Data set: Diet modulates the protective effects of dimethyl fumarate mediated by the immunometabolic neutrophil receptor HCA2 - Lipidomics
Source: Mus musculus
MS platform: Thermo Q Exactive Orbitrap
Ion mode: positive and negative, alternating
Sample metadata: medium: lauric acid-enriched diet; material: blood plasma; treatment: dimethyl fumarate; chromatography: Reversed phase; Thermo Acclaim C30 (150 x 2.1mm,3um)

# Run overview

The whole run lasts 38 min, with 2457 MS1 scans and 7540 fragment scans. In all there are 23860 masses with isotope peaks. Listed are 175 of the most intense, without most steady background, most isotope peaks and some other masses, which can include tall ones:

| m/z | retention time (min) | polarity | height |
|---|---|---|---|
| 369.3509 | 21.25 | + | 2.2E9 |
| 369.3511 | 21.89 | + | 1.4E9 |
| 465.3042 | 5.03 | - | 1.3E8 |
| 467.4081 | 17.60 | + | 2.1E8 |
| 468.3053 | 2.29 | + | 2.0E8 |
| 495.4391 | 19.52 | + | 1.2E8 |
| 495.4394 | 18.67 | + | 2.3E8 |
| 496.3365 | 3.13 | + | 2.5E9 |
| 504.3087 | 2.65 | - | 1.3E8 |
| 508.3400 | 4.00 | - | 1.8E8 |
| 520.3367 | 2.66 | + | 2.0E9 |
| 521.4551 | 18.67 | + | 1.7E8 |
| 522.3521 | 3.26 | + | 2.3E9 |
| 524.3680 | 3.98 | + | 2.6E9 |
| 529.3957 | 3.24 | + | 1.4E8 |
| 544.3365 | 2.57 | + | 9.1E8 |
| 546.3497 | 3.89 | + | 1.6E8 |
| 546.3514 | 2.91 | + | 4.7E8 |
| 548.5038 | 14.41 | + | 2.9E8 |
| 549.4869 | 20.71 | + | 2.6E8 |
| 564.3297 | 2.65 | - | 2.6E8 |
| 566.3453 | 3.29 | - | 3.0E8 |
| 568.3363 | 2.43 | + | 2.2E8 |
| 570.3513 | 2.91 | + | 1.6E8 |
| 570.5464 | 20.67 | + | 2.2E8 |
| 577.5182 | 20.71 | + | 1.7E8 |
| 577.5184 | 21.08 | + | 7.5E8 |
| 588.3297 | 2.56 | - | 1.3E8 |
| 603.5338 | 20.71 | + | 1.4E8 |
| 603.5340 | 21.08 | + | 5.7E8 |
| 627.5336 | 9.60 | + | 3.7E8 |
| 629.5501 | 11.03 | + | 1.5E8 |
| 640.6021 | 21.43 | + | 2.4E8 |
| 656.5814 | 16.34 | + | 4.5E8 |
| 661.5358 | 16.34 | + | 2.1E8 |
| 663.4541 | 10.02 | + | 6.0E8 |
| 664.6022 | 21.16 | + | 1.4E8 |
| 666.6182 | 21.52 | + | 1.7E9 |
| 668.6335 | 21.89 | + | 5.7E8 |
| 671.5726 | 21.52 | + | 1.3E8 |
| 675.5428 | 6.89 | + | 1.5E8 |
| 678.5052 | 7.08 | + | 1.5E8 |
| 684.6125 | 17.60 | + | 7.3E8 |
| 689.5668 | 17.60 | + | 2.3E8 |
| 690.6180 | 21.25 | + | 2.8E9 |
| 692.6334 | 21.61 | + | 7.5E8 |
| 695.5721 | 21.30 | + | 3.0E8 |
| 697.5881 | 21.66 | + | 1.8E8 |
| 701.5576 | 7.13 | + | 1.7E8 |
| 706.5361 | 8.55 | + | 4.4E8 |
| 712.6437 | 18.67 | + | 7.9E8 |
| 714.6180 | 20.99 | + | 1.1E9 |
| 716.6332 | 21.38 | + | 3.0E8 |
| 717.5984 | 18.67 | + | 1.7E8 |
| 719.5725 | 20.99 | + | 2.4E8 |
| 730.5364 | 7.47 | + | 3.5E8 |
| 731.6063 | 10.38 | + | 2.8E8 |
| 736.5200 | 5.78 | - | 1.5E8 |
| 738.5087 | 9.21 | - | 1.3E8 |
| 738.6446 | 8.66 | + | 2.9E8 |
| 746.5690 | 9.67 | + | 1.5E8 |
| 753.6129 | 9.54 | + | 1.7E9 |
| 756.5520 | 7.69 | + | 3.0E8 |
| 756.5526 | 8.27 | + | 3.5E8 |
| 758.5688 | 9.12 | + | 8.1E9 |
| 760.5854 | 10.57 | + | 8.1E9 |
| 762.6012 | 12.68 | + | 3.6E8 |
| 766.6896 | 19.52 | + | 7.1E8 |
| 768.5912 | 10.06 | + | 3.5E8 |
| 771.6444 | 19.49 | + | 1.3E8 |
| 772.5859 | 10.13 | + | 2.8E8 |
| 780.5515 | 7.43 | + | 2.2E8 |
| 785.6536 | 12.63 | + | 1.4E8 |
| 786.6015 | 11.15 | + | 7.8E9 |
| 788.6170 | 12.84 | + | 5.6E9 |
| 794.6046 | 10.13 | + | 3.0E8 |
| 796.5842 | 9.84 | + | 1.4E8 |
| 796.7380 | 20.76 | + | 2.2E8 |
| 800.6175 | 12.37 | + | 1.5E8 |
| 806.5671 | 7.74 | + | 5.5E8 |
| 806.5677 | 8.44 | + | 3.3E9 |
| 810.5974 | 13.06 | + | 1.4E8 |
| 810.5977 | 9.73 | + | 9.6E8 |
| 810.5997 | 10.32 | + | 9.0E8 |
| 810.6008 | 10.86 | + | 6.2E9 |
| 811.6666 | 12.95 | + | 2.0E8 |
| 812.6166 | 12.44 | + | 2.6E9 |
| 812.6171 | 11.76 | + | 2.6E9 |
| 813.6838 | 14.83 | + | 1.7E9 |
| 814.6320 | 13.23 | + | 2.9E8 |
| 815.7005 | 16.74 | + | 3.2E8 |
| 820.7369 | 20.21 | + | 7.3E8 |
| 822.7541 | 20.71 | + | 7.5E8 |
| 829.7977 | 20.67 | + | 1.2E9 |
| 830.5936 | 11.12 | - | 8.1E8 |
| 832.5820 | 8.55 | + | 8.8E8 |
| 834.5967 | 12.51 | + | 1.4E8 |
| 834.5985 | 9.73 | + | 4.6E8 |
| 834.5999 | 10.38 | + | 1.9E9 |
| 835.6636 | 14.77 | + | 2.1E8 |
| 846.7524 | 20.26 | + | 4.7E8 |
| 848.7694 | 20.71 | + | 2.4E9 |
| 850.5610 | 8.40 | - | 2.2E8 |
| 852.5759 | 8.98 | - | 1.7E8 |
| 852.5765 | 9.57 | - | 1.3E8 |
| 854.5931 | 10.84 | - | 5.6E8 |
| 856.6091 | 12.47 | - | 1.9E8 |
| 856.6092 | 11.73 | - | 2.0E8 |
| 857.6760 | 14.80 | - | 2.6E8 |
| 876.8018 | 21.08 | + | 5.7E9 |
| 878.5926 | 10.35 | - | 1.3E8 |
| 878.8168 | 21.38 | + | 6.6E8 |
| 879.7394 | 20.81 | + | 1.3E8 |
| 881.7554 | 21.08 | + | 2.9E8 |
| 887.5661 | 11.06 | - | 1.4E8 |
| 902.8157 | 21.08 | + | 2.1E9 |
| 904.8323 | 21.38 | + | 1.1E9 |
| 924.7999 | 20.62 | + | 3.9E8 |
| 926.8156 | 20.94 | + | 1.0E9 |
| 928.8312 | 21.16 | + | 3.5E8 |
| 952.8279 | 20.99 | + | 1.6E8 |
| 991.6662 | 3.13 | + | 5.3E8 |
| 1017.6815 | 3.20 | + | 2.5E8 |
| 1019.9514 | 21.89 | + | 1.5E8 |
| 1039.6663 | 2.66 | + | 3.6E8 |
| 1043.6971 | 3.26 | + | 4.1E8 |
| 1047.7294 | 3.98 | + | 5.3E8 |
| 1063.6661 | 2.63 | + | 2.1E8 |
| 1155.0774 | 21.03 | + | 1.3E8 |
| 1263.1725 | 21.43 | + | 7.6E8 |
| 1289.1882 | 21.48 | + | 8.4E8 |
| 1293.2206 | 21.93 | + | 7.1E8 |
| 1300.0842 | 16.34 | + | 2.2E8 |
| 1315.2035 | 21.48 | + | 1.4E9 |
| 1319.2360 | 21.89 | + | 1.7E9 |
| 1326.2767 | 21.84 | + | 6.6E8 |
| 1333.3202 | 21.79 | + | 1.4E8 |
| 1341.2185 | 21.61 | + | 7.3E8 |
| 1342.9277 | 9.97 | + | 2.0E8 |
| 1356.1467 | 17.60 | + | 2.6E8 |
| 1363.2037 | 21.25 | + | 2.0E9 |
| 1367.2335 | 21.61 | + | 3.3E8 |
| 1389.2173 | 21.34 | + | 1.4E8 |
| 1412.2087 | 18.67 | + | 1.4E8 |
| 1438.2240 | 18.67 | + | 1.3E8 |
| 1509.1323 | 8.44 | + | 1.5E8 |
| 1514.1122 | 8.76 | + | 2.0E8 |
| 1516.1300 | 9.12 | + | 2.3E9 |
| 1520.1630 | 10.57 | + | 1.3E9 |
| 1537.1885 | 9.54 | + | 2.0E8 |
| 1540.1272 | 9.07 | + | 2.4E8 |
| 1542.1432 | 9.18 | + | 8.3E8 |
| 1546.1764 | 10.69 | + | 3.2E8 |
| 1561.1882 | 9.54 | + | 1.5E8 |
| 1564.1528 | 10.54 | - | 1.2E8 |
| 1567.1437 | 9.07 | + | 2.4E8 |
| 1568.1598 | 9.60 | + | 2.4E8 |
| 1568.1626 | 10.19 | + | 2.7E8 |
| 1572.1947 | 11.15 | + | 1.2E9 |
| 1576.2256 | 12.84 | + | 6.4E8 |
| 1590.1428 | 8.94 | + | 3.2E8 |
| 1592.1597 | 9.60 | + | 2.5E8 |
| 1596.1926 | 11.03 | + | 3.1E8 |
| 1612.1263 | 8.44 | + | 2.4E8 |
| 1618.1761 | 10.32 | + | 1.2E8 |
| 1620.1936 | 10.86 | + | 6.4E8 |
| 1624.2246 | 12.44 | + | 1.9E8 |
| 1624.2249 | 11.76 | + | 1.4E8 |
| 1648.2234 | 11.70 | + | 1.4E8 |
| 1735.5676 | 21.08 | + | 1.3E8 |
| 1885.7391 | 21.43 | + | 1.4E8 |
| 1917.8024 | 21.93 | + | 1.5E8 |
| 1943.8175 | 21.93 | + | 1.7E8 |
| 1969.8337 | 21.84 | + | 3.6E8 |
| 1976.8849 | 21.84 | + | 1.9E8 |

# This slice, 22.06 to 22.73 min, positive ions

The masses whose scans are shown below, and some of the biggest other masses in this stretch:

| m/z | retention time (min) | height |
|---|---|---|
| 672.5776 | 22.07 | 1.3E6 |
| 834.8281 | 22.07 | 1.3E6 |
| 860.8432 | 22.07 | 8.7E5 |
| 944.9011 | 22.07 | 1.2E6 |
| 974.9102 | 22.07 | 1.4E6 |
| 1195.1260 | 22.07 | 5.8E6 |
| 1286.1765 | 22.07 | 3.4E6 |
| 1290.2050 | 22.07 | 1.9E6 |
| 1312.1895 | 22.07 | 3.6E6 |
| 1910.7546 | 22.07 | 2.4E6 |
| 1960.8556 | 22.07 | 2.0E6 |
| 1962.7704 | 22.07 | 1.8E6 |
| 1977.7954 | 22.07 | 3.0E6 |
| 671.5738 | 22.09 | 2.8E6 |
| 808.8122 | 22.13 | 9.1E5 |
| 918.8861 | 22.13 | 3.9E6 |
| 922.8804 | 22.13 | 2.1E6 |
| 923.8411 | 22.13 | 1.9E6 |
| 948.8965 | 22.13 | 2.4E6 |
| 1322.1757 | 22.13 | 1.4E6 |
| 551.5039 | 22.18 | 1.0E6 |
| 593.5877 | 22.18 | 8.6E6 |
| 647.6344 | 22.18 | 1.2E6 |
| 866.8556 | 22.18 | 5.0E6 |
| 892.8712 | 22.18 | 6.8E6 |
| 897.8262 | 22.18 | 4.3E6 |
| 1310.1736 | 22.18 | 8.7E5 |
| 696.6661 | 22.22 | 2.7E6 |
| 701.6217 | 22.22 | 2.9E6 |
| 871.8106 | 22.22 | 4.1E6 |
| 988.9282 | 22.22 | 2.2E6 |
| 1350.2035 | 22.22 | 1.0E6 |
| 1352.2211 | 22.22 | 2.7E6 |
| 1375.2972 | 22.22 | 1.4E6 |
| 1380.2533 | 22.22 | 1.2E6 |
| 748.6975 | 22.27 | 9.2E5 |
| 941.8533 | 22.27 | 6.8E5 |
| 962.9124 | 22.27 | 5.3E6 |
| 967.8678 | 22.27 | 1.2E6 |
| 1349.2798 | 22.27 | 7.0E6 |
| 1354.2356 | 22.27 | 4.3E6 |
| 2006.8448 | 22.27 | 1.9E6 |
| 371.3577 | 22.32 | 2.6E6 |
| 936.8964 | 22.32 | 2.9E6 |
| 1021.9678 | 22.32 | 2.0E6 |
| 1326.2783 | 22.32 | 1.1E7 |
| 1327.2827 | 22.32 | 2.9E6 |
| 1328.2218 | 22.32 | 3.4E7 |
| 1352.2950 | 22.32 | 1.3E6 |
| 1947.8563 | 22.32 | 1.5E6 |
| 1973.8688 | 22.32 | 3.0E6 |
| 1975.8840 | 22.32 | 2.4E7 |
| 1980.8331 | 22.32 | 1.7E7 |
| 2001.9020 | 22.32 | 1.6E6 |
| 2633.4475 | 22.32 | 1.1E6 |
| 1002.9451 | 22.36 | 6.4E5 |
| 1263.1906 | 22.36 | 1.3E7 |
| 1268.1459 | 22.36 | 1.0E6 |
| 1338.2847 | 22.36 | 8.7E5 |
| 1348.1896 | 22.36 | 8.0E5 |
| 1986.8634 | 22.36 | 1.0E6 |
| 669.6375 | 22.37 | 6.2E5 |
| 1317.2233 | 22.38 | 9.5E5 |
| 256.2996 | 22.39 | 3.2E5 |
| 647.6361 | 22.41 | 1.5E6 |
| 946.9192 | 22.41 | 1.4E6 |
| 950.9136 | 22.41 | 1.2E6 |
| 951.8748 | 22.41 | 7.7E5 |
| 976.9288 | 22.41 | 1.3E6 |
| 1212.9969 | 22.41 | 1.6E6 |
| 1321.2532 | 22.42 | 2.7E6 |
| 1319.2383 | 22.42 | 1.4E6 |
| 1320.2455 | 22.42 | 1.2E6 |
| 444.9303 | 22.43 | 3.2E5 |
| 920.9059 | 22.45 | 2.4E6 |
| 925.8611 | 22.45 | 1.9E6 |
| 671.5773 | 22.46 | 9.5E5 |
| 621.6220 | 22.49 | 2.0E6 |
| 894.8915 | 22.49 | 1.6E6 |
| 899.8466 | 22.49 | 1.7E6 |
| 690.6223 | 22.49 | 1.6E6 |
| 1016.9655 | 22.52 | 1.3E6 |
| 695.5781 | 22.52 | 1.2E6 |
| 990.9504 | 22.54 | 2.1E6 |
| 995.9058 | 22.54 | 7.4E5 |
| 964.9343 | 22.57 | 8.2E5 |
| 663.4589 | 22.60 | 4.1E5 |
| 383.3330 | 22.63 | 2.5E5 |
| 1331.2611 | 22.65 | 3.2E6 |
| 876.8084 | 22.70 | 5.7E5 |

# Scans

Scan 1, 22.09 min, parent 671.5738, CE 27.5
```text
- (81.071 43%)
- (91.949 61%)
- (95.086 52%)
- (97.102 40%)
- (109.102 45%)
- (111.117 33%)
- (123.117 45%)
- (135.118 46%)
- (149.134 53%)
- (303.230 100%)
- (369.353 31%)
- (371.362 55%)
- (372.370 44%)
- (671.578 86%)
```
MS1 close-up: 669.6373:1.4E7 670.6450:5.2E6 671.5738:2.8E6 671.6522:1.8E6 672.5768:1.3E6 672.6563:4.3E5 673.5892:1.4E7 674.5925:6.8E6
Lipid CE 18:2 (C45H76O2, [M+Na]+); chains and positions are not fixed. Another ion of the same compound would help confirm this. (p = 0.91).
Annotated peaks:
m/z 671.578 C45H76NaO2+ (precursor)
m/z 303.230 C18H32NaO2+
m/z 149.134 C11H17+
m/z 135.118 C10H15+
m/z 123.117 C9H15+
m/z 111.117 C8H15+
m/z 109.102 C8H13+
m/z 97.102 C7H13+
m/z 95.086 C7H11+
m/z 81.071 C6H9+

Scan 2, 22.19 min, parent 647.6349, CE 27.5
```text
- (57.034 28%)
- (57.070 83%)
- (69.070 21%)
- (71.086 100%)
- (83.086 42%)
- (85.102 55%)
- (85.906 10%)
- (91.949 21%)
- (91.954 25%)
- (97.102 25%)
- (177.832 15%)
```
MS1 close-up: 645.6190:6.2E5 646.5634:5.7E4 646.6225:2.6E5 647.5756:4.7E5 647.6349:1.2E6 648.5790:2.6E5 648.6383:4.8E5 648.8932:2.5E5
Candidate ion formulas, none certain: C43H83O3+ 0.68. If right, neutral C43H82O3, [M+H]+. Under C43H83O3+: peaks explained: 97.102 C7H13+, 85.102 C6H13+, 83.086 C6H11+, 71.086 C5H11+, 69.070 C5H9+, 57.070 C4H9+, 57.034 C3H5O+. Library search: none.

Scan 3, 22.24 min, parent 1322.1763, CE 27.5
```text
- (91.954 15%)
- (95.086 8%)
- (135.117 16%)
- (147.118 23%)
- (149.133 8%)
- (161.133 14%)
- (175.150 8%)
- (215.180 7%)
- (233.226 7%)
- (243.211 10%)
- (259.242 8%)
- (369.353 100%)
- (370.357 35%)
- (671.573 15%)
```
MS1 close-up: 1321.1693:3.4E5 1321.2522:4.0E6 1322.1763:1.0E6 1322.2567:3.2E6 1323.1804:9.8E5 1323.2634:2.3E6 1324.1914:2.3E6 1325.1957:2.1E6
By mass alone: 161.133 C12H17+, 149.133 C11H17+, 147.118 C11H15+, 135.117 C10H15+, 95.086 C7H11+. No confident formula. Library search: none. The spectrum may be mixed.

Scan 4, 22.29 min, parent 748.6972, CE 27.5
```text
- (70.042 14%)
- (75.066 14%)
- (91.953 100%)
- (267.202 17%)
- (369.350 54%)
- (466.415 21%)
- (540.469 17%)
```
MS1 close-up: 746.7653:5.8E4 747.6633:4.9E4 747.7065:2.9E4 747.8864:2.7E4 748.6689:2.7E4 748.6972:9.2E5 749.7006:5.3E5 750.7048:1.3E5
[M+NH4]+ of CE 24:3, C51H86O2 (rule-based lipid annotation).
Annotated peaks:
m/z 369.350 C27H45+

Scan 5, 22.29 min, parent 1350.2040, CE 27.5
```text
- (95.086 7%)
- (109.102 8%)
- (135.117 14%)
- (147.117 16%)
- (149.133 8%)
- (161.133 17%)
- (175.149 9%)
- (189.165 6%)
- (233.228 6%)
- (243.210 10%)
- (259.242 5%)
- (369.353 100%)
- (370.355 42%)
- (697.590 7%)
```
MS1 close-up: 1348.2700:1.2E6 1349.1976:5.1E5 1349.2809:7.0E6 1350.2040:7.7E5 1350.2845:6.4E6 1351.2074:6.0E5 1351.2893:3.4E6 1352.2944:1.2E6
Tentatively the lipid CE 20:3 (C47H78O2, [2M+H]+). Another ion of the same compound would help confirm this. (p = 0.64) The spectrum may be mixed.
Annotated peaks:
m/z 369.353 C27H45+
m/z 259.242 C19H31+
m/z 243.210 C18H27+
m/z 233.228 C17H29+
m/z 189.165 C14H21+
m/z 175.149 C13H19+
m/z 161.133 C12H17+
m/z 149.133 C11H17+
m/z 147.117 C11H15+
m/z 135.117 C10H15+
m/z 109.102 C8H13+
m/z 95.086 C7H11+

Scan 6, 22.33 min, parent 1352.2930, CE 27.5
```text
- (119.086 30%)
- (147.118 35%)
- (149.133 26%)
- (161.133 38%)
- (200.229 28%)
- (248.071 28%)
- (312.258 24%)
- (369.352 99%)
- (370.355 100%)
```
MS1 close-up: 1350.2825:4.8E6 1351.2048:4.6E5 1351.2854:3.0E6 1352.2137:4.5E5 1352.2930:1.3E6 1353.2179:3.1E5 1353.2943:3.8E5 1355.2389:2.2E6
By mass alone: 161.133 C12H17+, 149.133 C11H17+, 147.118 C11H15+, 119.086 C9H11+. No confident formula. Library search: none.

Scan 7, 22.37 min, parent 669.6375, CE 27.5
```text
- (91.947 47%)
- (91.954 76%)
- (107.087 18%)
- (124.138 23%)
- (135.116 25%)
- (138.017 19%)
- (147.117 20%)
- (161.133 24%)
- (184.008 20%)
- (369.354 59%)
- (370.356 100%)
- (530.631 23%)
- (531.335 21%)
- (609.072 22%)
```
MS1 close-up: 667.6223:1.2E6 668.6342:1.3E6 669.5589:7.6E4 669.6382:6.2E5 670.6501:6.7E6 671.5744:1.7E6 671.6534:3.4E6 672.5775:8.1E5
By mass alone: 161.133 C12H17+, 107.087 C8H11+. No confident formula. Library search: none.

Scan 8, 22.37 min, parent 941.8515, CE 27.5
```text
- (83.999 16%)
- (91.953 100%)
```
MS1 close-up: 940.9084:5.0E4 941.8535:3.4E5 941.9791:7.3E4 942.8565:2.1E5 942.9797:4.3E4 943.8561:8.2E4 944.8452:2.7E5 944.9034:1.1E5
Tentative composition C59H114NaO6+. Another ion of the same compound would help confirm this. Some main peaks are unassigned, so the spectrum may be mixed.

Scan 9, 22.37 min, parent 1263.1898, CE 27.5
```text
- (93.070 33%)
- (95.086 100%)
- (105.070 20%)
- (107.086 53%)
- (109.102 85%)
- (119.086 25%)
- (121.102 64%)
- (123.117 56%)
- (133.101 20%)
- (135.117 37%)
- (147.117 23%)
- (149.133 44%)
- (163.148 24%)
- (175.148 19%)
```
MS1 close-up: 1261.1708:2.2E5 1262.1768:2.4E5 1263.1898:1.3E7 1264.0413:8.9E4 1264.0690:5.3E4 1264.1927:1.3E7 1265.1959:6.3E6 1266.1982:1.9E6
By mass alone: 149.133 C11H17+, 135.117 C10H15+, 123.117 C9H15+, 121.102 C9H13+, 119.086 C9H11+, 109.102 C8H13+, 107.086 C8H11+, 105.070 C8H9+, 95.086 C7H11+, 93.070 C7H9+. No confident formula. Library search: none.

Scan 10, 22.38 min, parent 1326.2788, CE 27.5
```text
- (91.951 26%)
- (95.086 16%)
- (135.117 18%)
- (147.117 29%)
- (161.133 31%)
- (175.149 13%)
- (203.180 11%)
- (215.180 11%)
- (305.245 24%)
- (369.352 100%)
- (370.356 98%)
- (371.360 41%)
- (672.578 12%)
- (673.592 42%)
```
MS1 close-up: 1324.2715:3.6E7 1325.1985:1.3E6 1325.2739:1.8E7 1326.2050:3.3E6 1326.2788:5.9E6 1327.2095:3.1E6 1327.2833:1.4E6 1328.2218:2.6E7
By mass alone: 161.133 C12H17+, 147.117 C11H15+, 135.117 C10H15+, 95.086 C7H11+. No confident formula. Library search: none.

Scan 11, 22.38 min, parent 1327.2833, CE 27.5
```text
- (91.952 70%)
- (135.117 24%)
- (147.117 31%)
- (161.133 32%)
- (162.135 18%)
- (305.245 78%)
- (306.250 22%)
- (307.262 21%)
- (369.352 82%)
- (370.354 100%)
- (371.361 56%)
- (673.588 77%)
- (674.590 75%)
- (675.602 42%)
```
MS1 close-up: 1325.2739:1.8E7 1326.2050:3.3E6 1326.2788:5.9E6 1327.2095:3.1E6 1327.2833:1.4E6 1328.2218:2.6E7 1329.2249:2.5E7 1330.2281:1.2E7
By mass alone: 161.133 C12H17+, 147.117 C11H15+. No confident formula. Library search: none. The spectrum may be mixed.

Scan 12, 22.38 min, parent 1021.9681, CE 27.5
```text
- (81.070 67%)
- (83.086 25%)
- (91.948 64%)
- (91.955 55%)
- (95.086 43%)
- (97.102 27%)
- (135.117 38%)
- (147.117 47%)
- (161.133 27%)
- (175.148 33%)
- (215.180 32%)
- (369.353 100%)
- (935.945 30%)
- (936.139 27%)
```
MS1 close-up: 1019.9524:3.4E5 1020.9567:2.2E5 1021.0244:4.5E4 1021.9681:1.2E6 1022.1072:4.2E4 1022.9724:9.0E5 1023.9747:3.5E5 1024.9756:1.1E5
By mass alone: 161.133 C12H17+, 135.117 C10H15+, 97.102 C7H13+, 95.086 C7H11+, 83.086 C6H11+, 81.070 C6H9+. No confident formula. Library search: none.

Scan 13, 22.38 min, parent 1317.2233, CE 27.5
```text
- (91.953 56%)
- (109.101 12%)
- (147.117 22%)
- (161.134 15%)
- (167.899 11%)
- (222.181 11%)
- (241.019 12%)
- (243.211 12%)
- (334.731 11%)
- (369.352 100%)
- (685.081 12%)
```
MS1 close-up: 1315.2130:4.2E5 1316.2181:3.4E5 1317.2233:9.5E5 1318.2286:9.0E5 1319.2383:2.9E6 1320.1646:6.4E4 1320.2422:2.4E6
By mass alone: 161.134 C12H17+, 147.117 C11H15+, 109.101 C8H13+. No confident formula. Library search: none.

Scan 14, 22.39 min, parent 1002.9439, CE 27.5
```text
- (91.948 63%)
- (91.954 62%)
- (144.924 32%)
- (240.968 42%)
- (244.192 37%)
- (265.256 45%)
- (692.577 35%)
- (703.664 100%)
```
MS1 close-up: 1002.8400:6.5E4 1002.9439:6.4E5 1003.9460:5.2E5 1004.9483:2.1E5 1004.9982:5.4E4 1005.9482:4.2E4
Tentative composition C64H124NO6+.

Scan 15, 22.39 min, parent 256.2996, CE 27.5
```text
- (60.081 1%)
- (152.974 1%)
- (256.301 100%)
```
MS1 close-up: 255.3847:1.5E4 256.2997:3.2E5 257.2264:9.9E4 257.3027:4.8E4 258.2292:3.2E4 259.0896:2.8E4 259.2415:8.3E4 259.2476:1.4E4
[M]+ of C17H38N; probably Trimethyltetradecylammonium, CCCCCCCCCCCCCC[N+](C)(C)C or a near isomer. This scan alone may not settle the call. (p = 0.86).
Annotated peaks:
m/z 256.301 C17H38N+ (precursor)
m/z 60.081 C3H10N+ (C14H28 lost)

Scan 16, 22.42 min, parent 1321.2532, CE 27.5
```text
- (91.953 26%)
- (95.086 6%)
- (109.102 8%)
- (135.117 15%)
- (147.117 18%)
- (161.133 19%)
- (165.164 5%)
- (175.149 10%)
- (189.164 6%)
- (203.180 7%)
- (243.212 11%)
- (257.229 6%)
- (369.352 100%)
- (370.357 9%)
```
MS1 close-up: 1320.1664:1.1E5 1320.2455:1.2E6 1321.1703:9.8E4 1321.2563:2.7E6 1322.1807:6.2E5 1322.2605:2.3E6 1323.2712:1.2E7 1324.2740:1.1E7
By mass alone: 147.117 C11H15+, 135.117 C10H15+, 109.102 C8H13+, 95.086 C7H11+. No confident formula. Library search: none.

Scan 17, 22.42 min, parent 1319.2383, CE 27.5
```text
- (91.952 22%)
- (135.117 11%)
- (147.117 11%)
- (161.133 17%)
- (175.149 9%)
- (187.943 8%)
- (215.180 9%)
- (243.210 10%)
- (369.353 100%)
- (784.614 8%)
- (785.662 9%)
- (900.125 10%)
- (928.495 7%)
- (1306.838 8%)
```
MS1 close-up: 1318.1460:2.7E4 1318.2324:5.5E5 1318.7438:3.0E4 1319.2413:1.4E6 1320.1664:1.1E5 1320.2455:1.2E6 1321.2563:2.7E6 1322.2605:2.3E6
By mass alone: 161.133 C12H17+, 147.117 C11H15+, 135.117 C10H15+. No confident formula. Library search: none.

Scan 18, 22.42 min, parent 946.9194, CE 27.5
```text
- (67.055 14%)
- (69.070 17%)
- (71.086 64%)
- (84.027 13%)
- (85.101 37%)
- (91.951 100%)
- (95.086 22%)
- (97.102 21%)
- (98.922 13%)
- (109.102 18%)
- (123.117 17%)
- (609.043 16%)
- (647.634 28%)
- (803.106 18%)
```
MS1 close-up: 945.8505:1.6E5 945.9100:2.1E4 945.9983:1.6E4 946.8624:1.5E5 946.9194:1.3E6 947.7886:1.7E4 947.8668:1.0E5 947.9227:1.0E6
By mass alone: 123.117 C9H15+, 109.102 C8H13+, 97.102 C7H13+, 95.086 C7H11+, 85.101 C6H13+, 71.086 C5H11+, 69.070 C5H9+, 67.055 C5H7+. No confident formula. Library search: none.

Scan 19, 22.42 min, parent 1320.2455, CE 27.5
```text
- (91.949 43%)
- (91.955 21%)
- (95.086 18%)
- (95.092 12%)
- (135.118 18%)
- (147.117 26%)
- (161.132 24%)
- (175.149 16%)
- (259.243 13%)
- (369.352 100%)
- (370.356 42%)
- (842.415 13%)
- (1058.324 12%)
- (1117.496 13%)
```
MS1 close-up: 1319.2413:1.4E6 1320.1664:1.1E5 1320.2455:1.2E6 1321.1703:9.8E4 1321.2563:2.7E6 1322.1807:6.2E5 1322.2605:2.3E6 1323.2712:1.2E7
By mass alone: 135.118 C10H15+, 95.086 C7H11+. No confident formula. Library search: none.

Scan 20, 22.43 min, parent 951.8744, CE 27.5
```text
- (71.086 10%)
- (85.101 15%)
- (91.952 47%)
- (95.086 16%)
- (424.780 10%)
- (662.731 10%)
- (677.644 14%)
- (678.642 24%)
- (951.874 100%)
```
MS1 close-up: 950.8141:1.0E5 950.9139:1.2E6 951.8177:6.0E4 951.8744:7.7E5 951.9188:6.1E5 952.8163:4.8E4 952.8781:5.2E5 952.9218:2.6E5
By mass alone: 95.086 C7H11+, 85.101 C6H13+, 71.086 C5H11+. No confident formula. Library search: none.

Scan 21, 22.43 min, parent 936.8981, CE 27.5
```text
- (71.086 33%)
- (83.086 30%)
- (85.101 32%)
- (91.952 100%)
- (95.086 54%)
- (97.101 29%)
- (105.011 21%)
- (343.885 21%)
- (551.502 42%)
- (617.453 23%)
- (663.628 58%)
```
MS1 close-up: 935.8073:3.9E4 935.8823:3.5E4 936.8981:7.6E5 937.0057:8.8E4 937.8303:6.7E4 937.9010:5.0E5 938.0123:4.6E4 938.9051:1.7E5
[M+NH4]+ of TG 56:0, C59H114O6 (rule-based lipid annotation).
Annotated peaks:
m/z 663.628 C43H83O4+
m/z 551.502 C35H67O4+
m/z 97.101 C7H13+
m/z 95.086 C7H11+
m/z 85.101 C6H13+
m/z 83.086 C6H11+
m/z 71.086 C5H11+

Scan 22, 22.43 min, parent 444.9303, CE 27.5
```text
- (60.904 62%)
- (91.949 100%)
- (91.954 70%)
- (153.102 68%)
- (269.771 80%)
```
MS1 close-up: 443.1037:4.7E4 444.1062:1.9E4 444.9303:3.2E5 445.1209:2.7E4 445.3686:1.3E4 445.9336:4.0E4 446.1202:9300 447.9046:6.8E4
Likely inorganic or metal-containing ion. (p = 0.65)

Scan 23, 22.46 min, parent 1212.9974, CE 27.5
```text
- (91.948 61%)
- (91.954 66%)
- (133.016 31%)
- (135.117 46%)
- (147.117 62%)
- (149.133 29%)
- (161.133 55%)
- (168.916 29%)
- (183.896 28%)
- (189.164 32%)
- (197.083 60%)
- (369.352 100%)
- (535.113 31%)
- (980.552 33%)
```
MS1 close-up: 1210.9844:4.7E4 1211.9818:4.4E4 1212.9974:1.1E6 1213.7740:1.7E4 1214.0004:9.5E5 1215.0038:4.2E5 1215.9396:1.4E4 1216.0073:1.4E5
By mass alone: 161.133 C12H17+, 149.133 C11H17+, 135.117 C10H15+. No confident formula. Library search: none.

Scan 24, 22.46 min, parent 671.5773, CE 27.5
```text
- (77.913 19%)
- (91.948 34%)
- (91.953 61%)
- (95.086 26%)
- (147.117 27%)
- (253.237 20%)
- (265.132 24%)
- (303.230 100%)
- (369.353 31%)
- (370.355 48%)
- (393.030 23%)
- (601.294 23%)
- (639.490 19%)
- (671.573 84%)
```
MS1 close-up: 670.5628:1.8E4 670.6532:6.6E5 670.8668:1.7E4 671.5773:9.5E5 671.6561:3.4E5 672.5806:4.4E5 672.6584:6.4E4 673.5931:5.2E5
Likely the lipid CE 18:2 (C45H76O2, [M+Na]+). Another ion of the same compound would help confirm this. (p = 0.74).
Annotated peaks:
m/z 671.573 C45H76NaO2+ (precursor)
m/z 147.117 C11H15+
m/z 95.086 C7H11+

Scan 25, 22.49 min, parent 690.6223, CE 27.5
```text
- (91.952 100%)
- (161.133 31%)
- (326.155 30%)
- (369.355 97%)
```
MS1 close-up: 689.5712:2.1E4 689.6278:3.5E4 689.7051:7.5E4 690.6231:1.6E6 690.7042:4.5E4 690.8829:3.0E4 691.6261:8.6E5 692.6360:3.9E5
Tentative composition C47H80NO2+. This scan alone may not settle the call.

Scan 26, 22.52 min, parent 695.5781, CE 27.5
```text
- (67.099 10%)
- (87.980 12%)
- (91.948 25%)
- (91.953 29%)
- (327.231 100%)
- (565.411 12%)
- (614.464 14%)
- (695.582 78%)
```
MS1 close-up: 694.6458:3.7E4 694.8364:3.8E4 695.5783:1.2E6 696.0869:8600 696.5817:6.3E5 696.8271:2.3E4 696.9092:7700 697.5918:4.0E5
Tentatively the lipid CE 20:4 (C47H76O2, [M+Na]+). Another ion of the same compound would help confirm this. (p = 0.60)

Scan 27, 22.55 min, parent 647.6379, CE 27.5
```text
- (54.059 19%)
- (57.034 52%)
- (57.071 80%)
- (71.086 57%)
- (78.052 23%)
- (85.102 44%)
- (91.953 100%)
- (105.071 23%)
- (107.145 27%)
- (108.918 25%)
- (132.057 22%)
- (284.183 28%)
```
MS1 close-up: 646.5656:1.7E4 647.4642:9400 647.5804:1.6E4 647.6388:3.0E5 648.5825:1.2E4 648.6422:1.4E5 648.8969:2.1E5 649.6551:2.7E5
By mass alone: 105.071 C8H9+, 85.102 C6H13+, 71.086 C5H11+, 57.071 C4H9+, 57.034 C3H5O+. No confident formula. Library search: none.

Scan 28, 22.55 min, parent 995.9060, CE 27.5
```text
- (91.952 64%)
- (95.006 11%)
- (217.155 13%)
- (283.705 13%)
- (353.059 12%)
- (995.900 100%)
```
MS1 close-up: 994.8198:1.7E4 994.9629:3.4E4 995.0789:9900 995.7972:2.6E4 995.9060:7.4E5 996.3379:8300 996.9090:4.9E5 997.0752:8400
Tentative composition C63H120NaO6+. Another ion of the same compound would help confirm this.

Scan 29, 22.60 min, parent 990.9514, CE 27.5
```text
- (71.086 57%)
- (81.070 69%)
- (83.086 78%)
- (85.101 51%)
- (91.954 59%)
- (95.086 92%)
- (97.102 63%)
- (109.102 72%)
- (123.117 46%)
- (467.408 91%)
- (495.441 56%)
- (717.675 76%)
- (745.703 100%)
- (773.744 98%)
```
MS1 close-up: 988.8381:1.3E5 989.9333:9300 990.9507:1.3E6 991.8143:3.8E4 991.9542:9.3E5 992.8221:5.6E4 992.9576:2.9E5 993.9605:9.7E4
By mass alone: 123.117 C9H15+, 109.102 C8H13+, 97.102 C7H13+, 95.086 C7H11+, 85.101 C6H13+, 83.086 C6H11+, 81.070 C6H9+, 71.086 C5H11+. No confident formula. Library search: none.

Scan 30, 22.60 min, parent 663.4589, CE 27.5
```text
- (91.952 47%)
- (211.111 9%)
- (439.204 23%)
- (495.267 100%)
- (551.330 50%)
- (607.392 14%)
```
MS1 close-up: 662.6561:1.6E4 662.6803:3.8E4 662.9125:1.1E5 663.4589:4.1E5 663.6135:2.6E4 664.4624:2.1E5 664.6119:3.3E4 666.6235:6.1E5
[M+H]+ of C42H63O4P; probably Tris(2,4-di-tert-butylphenyl)phosphate, CC(C)(C)c1ccc(OP(=O)(Oc2ccc(C(C)(C)C)cc2C(C)(C)C)Oc2ccc(C(C)(C)C)cc2C(C)(C)C)c(C(C)(C)C)c1 or a near isomer. (p = 0.73). Class: Organic phosphoric acids and derivatives.
Possible structures for C42H63O4P [M+H]+ (probability):
Tris(2,4-di-tert-butylphenyl)phosphate, CC(C)(C)c1ccc(OP(=O)(Oc2ccc(C(C)(C)C)cc2C(C)(C)C)Oc2ccc(C(C)(C)C)cc2C(C)(C)C)c(C(C)(C)C)c1 48%
tris(3,5-ditert-butylphenyl) phosphate, CC(C)(C)c1cc(OP(=O)(Oc2cc(C(C)(C)C)cc(C(C)(C)C)c2)Oc2cc(C(C)(C)C)cc(C(C)(C)C)c2)cc(C(C)(C)C)c1 4%
something else 48%
Annotated peaks:
m/z 607.392 C38H56O4P+ (C4H8 lost)
m/z 551.330 C34H48O4P+ (C8H16 lost)
m/z 495.267 C30H40O4P+ (C12H24 lost)
m/z 439.204 C26H32O4P+

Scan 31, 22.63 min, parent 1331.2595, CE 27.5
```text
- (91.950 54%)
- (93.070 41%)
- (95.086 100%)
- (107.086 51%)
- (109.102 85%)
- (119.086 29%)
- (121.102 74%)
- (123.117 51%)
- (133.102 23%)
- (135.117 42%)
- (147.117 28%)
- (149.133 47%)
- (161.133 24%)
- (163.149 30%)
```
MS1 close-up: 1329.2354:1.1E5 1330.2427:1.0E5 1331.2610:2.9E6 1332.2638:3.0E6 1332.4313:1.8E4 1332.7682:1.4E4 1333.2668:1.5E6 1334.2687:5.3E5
By mass alone: 163.149 C12H19+, 161.133 C12H17+, 147.117 C11H15+, 135.117 C10H15+, 133.102 C10H13+, 123.117 C9H15+, 121.102 C9H13+, 119.086 C9H11+, 109.102 C8H13+, 107.086 C8H11+, 95.086 C7H11+, 93.070 C7H9+. No confident formula. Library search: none.

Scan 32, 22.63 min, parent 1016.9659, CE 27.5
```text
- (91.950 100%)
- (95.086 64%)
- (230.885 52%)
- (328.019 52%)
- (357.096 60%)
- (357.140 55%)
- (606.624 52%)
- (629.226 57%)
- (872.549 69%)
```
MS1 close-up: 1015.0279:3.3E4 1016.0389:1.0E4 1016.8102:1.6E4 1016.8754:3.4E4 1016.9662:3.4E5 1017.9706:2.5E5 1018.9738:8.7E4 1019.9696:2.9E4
Tentative composition C65H126NO6+. This scan alone may not settle the call. Some main peaks are unassigned, so the spectrum may be mixed.

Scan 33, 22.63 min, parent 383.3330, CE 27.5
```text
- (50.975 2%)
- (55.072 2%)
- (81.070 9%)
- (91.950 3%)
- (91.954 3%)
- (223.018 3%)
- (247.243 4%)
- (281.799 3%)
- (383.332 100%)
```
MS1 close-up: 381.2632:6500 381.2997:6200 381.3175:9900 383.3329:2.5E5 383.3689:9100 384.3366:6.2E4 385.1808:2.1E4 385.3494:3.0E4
Tentative composition C27H43O+. This scan alone may not settle the call.

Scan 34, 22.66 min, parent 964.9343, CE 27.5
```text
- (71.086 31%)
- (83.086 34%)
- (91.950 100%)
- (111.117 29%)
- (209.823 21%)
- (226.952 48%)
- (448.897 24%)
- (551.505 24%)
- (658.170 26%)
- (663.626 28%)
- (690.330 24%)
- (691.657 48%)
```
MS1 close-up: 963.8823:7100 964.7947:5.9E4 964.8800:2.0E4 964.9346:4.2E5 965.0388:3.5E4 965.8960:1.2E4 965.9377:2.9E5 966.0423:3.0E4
Tentative composition C61H122NO6+. This scan alone may not settle the call. Some main peaks are unassigned, so the spectrum may be mixed.

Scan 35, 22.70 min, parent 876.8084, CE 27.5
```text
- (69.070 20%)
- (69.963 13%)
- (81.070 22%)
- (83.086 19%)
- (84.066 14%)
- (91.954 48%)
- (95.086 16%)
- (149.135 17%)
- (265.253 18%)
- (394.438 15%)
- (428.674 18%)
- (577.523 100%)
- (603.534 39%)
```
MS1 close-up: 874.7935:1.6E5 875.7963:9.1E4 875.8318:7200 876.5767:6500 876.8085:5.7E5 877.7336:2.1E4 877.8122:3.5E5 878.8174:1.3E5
Tentative composition C55H106NO6+.
Annotated peaks:
m/z 603.534 C39H71O4+
m/z 577.523 C37H69O4+
m/z 265.253 C18H33O+
m/z 95.086 C7H11+
m/z 83.086 C6H11+
m/z 81.070 C6H9+
m/z 69.070 C5H9+

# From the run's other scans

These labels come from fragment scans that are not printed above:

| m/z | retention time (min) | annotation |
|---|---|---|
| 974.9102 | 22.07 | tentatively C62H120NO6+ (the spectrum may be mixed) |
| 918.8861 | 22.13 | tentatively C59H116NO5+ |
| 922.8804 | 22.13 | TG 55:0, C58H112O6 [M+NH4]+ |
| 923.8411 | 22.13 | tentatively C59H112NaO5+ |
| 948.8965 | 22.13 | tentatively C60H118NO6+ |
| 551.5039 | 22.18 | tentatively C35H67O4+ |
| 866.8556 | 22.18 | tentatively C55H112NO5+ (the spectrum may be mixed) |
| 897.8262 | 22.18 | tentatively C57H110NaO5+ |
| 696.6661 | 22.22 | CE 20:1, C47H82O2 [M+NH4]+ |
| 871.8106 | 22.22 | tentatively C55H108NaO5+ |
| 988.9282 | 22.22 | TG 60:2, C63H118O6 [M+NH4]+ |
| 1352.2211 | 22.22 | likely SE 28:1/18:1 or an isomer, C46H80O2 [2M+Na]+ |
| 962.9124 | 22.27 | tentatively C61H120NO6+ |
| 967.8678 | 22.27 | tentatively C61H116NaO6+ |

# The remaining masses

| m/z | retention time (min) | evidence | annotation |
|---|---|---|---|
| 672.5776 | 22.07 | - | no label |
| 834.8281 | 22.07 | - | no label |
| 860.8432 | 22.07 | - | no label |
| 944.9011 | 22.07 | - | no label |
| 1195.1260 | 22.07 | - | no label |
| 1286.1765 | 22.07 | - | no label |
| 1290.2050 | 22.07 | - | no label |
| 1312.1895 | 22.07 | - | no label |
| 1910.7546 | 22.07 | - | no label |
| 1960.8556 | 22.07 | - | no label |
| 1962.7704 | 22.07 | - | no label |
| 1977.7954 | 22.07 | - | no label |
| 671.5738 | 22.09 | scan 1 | likely CE 18:2, C45H76O2 [M+Na]+ |
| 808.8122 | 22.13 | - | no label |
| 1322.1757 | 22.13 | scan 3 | no label |
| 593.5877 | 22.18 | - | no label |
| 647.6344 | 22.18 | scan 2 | no label |
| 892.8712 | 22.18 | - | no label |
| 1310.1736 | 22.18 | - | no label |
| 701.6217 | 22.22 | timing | probably [M+Na]+ of the molecule that gives 696.6661 (CE 20:1) |
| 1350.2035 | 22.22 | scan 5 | tentatively CE 20:3, C47H78O2 [2M+H]+ (the spectrum may be mixed) |
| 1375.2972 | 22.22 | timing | probably [2M+NH4]+ of the molecule that gives 696.6661 (CE 20:1) |
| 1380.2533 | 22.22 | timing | probably [2M+Na]+ of the molecule that gives 696.6661 (CE 20:1) |
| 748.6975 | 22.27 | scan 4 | CE 24:3, C51H86O2 [M+NH4]+ |
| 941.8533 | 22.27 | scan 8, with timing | probably [M+Na]+ of the molecule that gives 936.8964 (TG 56:0) |
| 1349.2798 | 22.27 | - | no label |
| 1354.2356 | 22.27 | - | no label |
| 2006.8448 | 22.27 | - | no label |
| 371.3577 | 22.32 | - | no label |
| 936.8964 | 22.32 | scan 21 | TG 56:0, C59H114O6 [M+NH4]+ |
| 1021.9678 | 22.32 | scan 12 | no label |
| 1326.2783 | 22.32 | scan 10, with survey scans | probably an isotope peak of 1323.2689 |
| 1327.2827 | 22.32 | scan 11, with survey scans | probably an isotope peak of 1323.2689 |
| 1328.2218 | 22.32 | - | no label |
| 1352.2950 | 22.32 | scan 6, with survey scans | probably an isotope peak of 1349.2798 |
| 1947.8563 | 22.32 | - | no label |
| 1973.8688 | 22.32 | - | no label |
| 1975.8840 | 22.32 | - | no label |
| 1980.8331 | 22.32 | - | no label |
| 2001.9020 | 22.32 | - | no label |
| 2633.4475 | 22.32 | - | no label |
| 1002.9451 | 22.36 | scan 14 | tentatively C64H124NO6+ |
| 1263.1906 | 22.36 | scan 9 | no label |
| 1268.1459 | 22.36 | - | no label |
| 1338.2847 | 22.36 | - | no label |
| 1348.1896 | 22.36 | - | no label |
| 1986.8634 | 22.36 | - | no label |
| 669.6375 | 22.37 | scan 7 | no label |
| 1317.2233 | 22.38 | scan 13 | no label |
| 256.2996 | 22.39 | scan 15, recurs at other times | likely Trimethyltetradecylammonium or an isomer, C17H38N [M]+, usually a lab contaminant (perhaps background, or a peak's tail) |
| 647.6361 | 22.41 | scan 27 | no label |
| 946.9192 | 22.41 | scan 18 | no label |
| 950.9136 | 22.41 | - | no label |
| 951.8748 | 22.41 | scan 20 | no label |
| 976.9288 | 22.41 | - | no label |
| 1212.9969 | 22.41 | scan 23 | no label |
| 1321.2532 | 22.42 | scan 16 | no label |
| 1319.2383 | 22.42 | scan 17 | no label |
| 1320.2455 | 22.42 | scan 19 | no label |
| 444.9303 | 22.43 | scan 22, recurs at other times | probably an inorganic or metal-containing ion (perhaps background, or a peak's tail) |
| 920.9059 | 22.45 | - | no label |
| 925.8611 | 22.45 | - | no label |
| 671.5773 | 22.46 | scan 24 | likely CE 18:2, C45H76O2 [M+Na]+ |
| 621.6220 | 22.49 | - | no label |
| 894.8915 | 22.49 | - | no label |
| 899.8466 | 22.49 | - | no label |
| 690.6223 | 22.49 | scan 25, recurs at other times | tentatively C47H80NO2+ (perhaps background, or a peak's tail) |
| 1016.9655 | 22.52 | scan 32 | tentatively C65H126NO6+ (the spectrum may be mixed) |
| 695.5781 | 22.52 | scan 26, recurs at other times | tentatively CE 20:4, C47H76O2 [M+Na]+ (perhaps background, or a peak's tail) |
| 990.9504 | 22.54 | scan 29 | no label |
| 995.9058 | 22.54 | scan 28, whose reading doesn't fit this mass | no label |
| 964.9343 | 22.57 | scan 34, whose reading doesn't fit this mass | no label |
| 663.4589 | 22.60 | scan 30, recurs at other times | likely Tris(2,4-di-tert-butylphenyl)phosphate or an isomer, C42H63O4P [M+H]+, usually a lab contaminant (perhaps background, or a peak's tail) |
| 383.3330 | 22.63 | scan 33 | tentatively C27H43O+ |
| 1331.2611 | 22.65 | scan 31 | no label |
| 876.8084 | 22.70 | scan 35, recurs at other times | tentatively C55H106NO6+ (perhaps background, or a peak's tail) |

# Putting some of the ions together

- At 22.22 min, 4 masses probably come from one molecule, CE 20:1 (C47H82O2): 696.6661 [M+NH4]+, 701.6217 [M+Na]+, 1380.2533 [2M+Na]+ and 1375.2972 [2M+NH4]+.
- At 22.32 min, 2 masses probably come from one molecule, TG 56:0 (C59H114O6): 936.8964 [M+NH4]+ and 941.8533 [M+Na]+.